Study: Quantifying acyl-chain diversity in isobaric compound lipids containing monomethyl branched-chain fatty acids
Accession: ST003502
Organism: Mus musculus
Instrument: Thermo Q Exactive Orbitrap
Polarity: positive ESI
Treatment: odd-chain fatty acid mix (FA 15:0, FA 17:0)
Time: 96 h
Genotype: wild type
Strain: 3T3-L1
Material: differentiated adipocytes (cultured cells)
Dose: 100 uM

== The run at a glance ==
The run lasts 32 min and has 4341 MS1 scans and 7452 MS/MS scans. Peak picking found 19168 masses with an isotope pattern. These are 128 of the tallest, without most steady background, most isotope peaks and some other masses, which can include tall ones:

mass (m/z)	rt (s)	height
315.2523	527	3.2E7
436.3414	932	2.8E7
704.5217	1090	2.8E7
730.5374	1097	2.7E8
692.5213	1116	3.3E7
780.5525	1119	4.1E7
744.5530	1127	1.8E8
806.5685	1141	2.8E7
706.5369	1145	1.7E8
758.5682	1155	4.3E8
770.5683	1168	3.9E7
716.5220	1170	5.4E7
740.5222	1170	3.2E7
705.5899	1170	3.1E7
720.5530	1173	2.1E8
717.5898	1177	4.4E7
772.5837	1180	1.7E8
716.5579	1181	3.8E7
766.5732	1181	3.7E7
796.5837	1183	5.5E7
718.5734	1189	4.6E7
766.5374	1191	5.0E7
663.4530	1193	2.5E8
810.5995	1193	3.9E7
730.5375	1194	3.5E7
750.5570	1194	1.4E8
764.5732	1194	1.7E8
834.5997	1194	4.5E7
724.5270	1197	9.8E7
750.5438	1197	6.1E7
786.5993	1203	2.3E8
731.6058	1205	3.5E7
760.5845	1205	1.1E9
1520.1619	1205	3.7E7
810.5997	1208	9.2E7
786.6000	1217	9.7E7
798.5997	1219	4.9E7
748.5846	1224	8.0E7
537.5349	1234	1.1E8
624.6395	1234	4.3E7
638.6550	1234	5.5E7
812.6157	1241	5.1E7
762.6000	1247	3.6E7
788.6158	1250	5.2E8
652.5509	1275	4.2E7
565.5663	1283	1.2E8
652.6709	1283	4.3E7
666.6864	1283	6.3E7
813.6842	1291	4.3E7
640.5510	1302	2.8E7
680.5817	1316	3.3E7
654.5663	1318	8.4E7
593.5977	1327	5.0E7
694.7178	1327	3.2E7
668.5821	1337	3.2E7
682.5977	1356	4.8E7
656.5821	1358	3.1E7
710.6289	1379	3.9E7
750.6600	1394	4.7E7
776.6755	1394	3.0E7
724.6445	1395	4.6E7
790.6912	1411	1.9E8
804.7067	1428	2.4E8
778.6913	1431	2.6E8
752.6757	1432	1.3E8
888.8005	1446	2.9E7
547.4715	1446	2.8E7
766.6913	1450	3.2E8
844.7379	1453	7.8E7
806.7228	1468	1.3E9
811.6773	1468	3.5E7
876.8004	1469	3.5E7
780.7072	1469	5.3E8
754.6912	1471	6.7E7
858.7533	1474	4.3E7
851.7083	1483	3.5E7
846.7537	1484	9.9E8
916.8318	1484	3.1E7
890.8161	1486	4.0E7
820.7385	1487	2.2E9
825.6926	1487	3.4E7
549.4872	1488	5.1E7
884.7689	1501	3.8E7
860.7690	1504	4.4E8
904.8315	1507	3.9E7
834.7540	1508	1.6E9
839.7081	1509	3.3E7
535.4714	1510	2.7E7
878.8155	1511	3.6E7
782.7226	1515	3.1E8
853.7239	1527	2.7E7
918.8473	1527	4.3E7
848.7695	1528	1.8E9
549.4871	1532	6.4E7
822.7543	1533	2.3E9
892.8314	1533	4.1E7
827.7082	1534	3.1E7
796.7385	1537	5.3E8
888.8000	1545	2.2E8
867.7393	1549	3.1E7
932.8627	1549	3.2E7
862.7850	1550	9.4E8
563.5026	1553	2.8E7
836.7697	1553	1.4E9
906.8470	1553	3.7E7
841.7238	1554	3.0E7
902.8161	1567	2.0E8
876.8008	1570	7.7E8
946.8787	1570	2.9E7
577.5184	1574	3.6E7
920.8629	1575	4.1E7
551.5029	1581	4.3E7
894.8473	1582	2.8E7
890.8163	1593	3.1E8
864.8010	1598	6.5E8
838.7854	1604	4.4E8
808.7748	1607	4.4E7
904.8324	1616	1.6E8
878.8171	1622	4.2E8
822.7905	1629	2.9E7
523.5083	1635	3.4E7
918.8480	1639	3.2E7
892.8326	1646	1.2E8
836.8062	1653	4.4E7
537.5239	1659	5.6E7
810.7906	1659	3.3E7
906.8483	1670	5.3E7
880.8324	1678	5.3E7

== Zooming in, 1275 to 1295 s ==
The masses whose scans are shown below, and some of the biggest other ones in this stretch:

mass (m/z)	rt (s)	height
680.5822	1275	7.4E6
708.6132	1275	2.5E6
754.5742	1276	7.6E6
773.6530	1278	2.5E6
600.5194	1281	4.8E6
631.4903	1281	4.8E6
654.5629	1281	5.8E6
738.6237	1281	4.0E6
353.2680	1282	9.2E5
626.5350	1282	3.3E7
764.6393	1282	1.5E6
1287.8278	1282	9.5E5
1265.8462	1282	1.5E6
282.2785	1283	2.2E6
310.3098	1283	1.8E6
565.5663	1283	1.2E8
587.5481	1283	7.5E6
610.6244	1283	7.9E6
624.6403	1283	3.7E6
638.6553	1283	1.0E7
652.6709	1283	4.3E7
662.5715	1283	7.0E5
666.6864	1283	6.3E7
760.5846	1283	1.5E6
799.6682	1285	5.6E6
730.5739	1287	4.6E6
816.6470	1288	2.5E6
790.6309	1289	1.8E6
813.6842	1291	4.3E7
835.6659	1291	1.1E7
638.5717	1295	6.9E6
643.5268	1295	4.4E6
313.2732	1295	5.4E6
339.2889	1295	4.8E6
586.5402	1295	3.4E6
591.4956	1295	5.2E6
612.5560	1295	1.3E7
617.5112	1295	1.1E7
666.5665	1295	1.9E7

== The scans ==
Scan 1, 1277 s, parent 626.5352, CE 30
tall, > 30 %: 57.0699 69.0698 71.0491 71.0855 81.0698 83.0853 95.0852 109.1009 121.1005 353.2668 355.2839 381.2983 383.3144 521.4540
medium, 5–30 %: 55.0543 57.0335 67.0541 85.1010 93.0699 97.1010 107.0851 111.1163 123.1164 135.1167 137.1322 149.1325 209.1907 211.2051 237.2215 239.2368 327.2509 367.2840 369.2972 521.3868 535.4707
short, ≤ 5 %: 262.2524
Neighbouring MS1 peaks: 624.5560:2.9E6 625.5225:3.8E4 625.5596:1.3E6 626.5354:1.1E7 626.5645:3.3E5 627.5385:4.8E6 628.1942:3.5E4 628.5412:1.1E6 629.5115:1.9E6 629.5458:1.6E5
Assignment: C37H72NO6+; most likely C37H68O6 as [M+NH4]+. No structure assigned. Confidence 0.79. Likely class: Glycerolipids.
Assigned peaks: 535.4707 C34H63O4+ loss of C3H9NO2; 521.4540 C33H61O4+; 383.3144 C23H43O4+; 381.2983 C23H41O4+; 367.2840 C22H39O4+; 355.2839 C21H39O4+; 353.2668 C21H37O4+; 262.2524 C18H32N+; 239.2368 C16H31O+; 237.2215 C16H29O+; 211.2051 C14H27O+; 149.1325 C11H17+; 137.1322 C10H17+; 135.1167 C10H15+; 123.1164 C9H15+; 121.1005 C9H13+; 111.1163 C8H15+; 109.1009 C8H13+; 107.0851 C8H11+; 97.1010 C7H13+; 95.0852 C7H11+; 93.0699 C7H9+; 85.1010 C6H13+; 83.0853 C6H11+; 81.0698 C6H9+; 71.0855 C5H11+; 71.0491 C4H7O+; 69.0698 C5H9+; 67.0541 C5H7+; 57.0699 C4H9+; 57.0335 C3H5O+; 55.0543 C4H7+

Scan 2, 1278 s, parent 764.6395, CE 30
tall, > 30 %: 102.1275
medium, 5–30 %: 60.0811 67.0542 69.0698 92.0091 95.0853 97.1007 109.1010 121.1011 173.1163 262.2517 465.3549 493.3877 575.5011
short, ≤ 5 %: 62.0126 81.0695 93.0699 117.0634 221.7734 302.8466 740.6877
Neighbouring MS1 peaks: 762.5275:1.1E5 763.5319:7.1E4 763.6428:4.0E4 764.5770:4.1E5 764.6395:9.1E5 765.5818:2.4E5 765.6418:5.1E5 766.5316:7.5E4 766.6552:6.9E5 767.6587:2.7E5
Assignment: Composition C46H86NO7+; not identified further. Confidence 0.94. Likely class: Glycerolipids.
Assigned peaks: 575.5011 C37H67O4+; 493.3877 C30H53O5+; 465.3549 C28H49O5+; 262.2517 C18H32N+; 173.1163 C9H17O3+; 121.1011 C9H13+; 109.1010 C8H13+; 97.1007 C7H13+; 95.0853 C7H11+; 93.0699 C7H9+; 69.0698 C5H9+; 67.0542 C5H7+

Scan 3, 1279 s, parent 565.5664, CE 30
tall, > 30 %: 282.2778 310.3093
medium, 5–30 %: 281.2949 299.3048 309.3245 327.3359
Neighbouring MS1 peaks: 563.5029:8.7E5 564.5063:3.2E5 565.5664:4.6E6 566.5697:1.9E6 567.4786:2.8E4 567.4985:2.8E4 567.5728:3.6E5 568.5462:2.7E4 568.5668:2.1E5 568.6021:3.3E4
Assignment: [M+H]+ of C36H72N2O2; a weak lead is N-[2-(hexadecanoylamino)ethyl]octadecanamide, CCCCCCCCCCCCCCCCCC(=O)NCCNC(=O)CCCCCCCCCCCCCCC or something close to it. Confidence 0.64. Likely class: Fatty Acyls.
Assigned peaks: 327.3359 C20H43N2O+; 310.3093 C20H40NO+; 299.3048 C18H39N2O+; 282.2778 C18H36NO+; 281.2949 C18H37N2+

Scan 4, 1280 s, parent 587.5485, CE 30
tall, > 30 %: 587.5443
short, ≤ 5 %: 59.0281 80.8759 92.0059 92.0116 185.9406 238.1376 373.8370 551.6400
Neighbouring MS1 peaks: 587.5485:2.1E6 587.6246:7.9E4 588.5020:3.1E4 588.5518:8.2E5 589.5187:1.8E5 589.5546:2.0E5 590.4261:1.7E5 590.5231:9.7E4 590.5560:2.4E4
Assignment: Elutes with scan 3, and together they fit one molecule, C36H72N2O2, as [M+H]+ there and [M+Na]+ here. The ion is then C36H72N2NaO2+.

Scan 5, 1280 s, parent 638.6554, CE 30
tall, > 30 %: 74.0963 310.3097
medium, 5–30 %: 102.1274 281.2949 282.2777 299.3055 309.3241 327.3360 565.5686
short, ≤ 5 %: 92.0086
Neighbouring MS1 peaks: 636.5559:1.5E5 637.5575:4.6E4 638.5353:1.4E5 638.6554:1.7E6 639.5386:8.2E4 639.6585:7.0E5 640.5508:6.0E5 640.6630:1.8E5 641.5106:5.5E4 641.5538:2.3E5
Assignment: Candidate ion formulas, none certain: C40H84N3O2+, score 0.66. Assuming C40H84N3O2+: assigned ions: 327.3360 C20H43N2O+, 310.3097 C20H40NO+, 299.3055 C18H39N2O+, 282.2777 C18H36NO+, 281.2949 C18H37N2+, 102.1274 C6H16N+, 74.0963 C4H12N+.

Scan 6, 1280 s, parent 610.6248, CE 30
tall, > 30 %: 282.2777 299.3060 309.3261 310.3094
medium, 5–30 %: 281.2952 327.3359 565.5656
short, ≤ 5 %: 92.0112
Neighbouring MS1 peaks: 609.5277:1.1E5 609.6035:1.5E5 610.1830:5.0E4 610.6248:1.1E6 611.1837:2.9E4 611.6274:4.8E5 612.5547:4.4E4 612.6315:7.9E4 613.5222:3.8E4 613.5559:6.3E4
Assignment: Candidate ion formulas, none certain: C38H80N3O2+, score 0.78. Assuming C38H80N3O2+: assigned product ions: 565.5656 C36H73N2O2+, 327.3359 C20H43N2O+, 310.3094 C20H40NO+, 309.3261 C20H41N2+, 299.3060 C18H39N2O+, 282.2777 C18H36NO+, 281.2952 C18H37N2+. Losses from the precursor: C2H7N to 565.5656.

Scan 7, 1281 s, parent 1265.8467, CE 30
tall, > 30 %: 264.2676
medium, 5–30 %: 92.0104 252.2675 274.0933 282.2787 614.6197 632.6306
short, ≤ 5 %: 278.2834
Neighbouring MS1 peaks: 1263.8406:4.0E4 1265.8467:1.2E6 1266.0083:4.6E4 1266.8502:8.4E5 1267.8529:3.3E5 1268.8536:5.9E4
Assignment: [M+H]+ of C65H120N2O21; a weak lead is GM3 d18:1/24:0, CCCCCCCCCCCCCC=CC(O)C(COC1OC(CO)C(OC2OC(CO)C(O)C(OC3(C(=O)O)CC(O)C(NC(C)=O)C(C(O)C(O)CO)O3)C2O)C(O)C1O)NC(=O)CCCCCCCCCCCCCCCCCCCCCCC or something close to it. Confidence 0.62. Likely class: Sphingolipids.
Assigned peaks: 282.2787 C18H36NO+; 264.2676 C18H34N+; 252.2675 C17H34N+

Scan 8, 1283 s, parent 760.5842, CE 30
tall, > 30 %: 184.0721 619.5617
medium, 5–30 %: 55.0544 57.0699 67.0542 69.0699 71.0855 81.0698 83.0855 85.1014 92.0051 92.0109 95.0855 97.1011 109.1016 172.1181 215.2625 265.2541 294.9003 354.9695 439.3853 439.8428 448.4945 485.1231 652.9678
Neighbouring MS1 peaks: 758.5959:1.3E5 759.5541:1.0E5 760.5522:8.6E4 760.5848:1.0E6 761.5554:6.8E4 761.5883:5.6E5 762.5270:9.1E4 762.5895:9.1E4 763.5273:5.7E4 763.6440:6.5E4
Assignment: Composition C42H83NO8P+; not identified further. Confidence 0.98. Likely class: Glycerophospholipids.
Assigned peaks: 184.0721 C5H15NO4P+; 109.1016 C8H13+; 97.1011 C7H13+; 95.0855 C7H11+; 85.1014 C6H13+; 83.0855 C6H11+; 81.0698 C6H9+; 71.0855 C5H11+; 69.0699 C5H9+; 67.0542 C5H7+; 57.0699 C4H9+; 55.0544 C4H7+

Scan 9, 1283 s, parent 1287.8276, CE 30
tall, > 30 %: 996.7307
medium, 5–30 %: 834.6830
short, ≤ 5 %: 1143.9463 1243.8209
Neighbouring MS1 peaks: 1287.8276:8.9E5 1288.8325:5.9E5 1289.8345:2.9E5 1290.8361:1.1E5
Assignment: Appears at about the same time as scan 7, and the two masses fit one molecule, C65H120N2O21, as [M+H]+ there and [M+Na]+ here. So this ion is probably C65H120N2NaO21+.
Ranked candidates for C65H120N2O21 [M+Na]+: 0.14 GM3 d18:1/24:0, CCCCCCCCCCCCCC=CC(O)C(COC1OC(CO)C(OC2OC(CO)C(O)C(OC3(C(=O)O)CC(O)C(NC(C)=O)C(C(O)C(O)CO)O3)C2O)C(O)C1O)NC(=O)CCCCCCCCCCCCCCCCCCCCCCC; 0.05 CCCCCCCCCCCCCCCCCCCCCC=CC(O)C(COC1OC(CO)C(OC2OC(CO)C(O)C(OC3(C(=O)O)CC(O)C(NC(C)=O)C(C(O)C(O)CO)O3)C2O)C(O)C1O)NC(=O)CCCCCCCCCCCCCCC; 0.04 CCCCCCCCCCCCCCCCCCCC=CC(O)C(COC1OC(CO)C(OC2OC(CO)C(O)C(OC3(C(=O)O)CC(O)C(NC(C)=O)C(C(O)C(O)CO)O3)C2O)C(O)C1O)NC(=O)CCCCCCCCCCCCCCCCC; 0.03 GM3 d20:1/22:0, CCCCCCCCCCCCCCCC=CC(O)C(COC1OC(CO)C(OC2OC(CO)C(O)C(OC3(C(=O)O)CC(O)C(NC(C)=O)C(C(O)C(O)CO)O3)C2O)C(O)C1O)NC(=O)CCCCCCCCCCCCCCCCCCCCC; 0.74 other

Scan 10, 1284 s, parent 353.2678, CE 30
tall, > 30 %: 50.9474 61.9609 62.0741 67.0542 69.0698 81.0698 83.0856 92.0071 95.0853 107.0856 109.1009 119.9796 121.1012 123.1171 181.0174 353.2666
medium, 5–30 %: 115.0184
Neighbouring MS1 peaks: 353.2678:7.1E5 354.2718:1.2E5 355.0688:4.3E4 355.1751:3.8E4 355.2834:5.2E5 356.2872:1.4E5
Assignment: Appears at about the same time as scan 1, whose fragments include this mass, so it may be a piece broken off in the ion source. Going by this scan only: Best ion formula, uncertain: C21H37O4+. Confidence 0.80.
Assigned peaks: 353.2666 C21H37O4+ precursor; 123.1171 C9H15+; 121.1012 C9H13+; 109.1009 C8H13+; 107.0856 C8H11+; 95.0853 C7H11+; 83.0856 C6H11+; 81.0698 C6H9+; 69.0698 C5H9+; 67.0542 C5H7+

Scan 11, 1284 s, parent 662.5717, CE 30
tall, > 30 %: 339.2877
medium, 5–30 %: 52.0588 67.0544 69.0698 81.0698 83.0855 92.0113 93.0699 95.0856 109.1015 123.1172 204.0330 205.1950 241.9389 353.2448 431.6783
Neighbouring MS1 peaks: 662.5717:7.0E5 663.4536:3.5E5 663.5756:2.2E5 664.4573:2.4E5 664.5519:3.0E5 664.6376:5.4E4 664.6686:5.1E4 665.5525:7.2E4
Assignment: Best ion formula, uncertain: C41H76NO5+.
Assigned peaks: 339.2877 C21H39O3+; 205.1950 C15H25+; 123.1172 C9H15+; 109.1015 C8H13+; 95.0856 C7H11+; 93.0699 C7H9+; 83.0855 C6H11+; 81.0698 C6H9+; 69.0698 C5H9+; 67.0544 C5H7+

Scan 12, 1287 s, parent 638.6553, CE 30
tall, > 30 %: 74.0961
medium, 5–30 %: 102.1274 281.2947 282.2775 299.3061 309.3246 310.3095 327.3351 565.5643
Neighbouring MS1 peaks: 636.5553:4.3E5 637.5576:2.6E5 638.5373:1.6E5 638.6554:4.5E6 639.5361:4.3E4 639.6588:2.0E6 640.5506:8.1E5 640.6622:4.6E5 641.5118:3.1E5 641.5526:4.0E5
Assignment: Candidate ion formulas, none certain: C40H84N3O2+, score 0.64. Assuming C40H84N3O2+: assigned ions: 565.5643 C36H73N2O2+, 327.3351 C20H43N2O+, 310.3095 C20H40NO+, 309.3246 C20H41N2+, 282.2775 C18H36NO+, 281.2947 C18H37N2+, 102.1274 C6H16N+, 74.0961 C4H12N+.

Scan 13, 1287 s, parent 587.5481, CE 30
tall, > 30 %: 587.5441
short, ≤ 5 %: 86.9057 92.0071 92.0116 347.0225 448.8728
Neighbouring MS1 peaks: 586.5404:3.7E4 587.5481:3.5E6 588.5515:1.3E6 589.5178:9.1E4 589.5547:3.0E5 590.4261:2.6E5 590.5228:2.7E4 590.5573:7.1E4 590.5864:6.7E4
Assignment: Comes out with scan 3, and the two masses fit one molecule, C36H72N2O2, as [M+H]+ there and [M+Na]+ here. The ion is then C36H72N2NaO2+.

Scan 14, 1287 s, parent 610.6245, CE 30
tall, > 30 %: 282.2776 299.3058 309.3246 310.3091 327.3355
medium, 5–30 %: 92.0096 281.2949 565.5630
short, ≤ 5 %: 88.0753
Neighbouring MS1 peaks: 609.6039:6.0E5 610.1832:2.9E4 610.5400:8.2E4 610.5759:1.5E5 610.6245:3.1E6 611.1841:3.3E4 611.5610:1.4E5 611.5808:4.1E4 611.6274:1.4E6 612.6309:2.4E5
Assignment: The ion is best explained as C38H80N3O2+.
Assigned peaks: 327.3355 C20H43N2O+; 310.3091 C20H40NO+; 309.3246 C20H41N2+; 299.3058 C18H39N2O+; 282.2776 C18H36NO+; 281.2949 C18H37N2+; 88.0753 C4H10NO+

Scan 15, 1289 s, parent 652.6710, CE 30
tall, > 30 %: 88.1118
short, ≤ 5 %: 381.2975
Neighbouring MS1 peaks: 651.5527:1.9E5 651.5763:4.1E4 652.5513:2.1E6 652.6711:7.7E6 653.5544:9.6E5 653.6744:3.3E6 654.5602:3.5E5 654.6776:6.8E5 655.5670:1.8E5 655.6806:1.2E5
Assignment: Candidate ion formulas, none certain: C41H86N3O2+, score 0.36. Low-mass fragments fit 88.1118 C5H14N+.

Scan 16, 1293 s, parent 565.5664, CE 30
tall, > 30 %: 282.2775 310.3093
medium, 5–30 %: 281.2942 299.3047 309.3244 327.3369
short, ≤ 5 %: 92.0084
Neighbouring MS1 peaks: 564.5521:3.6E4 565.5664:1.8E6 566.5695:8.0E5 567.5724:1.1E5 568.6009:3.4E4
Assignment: [M+H]+ of C36H72N2O2; a weak lead is N-[2-(hexadecanoylamino)ethyl]octadecanamide, CCCCCCCCCCCCCCCCCC(=O)NCCNC(=O)CCCCCCCCCCCCCCC or something close to it. Confidence 0.64. Likely class: Fatty Acyls.
Assigned peaks: 327.3369 C20H43N2O+; 310.3093 C20H40NO+; 299.3047 C18H39N2O+; 282.2775 C18H36NO+; 281.2942 C18H37N2+

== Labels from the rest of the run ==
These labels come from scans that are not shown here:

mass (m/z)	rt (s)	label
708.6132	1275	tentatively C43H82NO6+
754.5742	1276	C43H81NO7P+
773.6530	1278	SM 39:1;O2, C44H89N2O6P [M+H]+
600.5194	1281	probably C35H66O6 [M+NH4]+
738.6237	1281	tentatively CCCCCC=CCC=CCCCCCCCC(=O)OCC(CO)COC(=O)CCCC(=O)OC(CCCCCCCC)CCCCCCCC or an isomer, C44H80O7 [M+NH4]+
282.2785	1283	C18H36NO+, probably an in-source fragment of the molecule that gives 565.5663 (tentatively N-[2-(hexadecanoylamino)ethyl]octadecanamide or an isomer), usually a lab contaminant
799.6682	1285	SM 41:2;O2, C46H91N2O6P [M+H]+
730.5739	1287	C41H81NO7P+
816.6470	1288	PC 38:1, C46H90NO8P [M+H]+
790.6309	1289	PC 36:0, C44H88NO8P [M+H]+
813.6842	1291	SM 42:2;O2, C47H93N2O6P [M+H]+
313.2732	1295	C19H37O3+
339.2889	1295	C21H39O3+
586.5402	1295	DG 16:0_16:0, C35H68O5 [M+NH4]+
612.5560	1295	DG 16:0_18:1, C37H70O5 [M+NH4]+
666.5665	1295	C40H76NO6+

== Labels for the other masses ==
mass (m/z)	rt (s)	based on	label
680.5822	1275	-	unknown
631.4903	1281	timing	probably [M+Na]+ of the molecule that gives 626.5350 (C37H68O6)
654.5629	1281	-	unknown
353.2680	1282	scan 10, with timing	C21H37O4+, probably an in-source fragment of the molecule that gives 626.5350 (C37H68O6)
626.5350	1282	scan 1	probably C37H68O6 [M+NH4]+
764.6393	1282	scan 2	C46H86NO7+
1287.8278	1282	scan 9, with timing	probably [M+Na]+ of the molecule that gives 1265.8462 (tentatively GM3 d18:1/24:0 or an isomer)
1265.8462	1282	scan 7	tentatively GM3 d18:1/24:0 or an isomer, C65H120N2O21 [M+H]+
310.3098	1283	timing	probably an in-source fragment of the molecule that gives 565.5663 (tentatively N-[2-(hexadecanoylamino)ethyl]octadecanamide or an isomer), usually a lab contaminant
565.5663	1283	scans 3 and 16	tentatively N-[2-(hexadecanoylamino)ethyl]octadecanamide or an isomer, C36H72N2O2 [M+H]+, usually a lab contaminant
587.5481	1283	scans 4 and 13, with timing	probably [M+Na]+ of the molecule that gives 565.5663 (tentatively N-[2-(hexadecanoylamino)ethyl]octadecanamide or an isomer), usually a lab contaminant
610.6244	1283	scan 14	C38H80N3O2+
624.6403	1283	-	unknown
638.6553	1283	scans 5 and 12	unknown
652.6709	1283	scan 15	unknown
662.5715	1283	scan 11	tentatively C41H76NO5+
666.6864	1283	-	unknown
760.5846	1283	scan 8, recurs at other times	C42H83NO8P+ (perhaps background, or a peak's tail)
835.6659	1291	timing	probably [M+Na]+ of the molecule that gives 813.6842 (SM 42:2;O2)
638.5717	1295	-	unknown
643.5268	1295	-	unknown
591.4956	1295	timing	probably [M+Na]+ of the molecule that gives 586.5402 (DG 16:0_16:0)
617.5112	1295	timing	probably [M+Na]+ of the molecule that gives 612.5560 (DG 16:0_18:1)

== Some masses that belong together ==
- At 1282 s, 3 masses probably come from one molecule, C37H68O6: 626.5350 [M+NH4]+, 631.4903 [M+Na]+ and 353.2680 fragment.
- At 1282 s, 2 masses probably come from one molecule, tentatively GM3 d18:1/24:0 or an isomer (C65H120N2O21): 1265.8462 [M+H]+ and 1287.8278 [M+Na]+.
- At 1283 s, 4 masses probably come from one molecule, tentatively N-[2-(hexadecanoylamino)ethyl]octadecanamide or an isomer (C36H72N2O2), usually a lab contaminant: 565.5663 [M+H]+, 587.5481 [M+Na]+, 282.2785 fragment and 310.3098 fragment.
- At 1291 s, 2 masses probably come from one molecule, SM 42:2;O2 (C47H93N2O6P): 813.6842 [M+H]+ and 835.6659 [M+Na]+.
- At 1295 s, 2 masses probably come from one molecule, DG 16:0_18:1 (C37H70O5): 612.5560 [M+NH4]+ and 617.5112 [M+Na]+.
- At 1295 s, 2 masses probably come from one molecule, DG 16:0_16:0 (C35H68O5): 586.5402 [M+NH4]+ and 591.4956 [M+Na]+.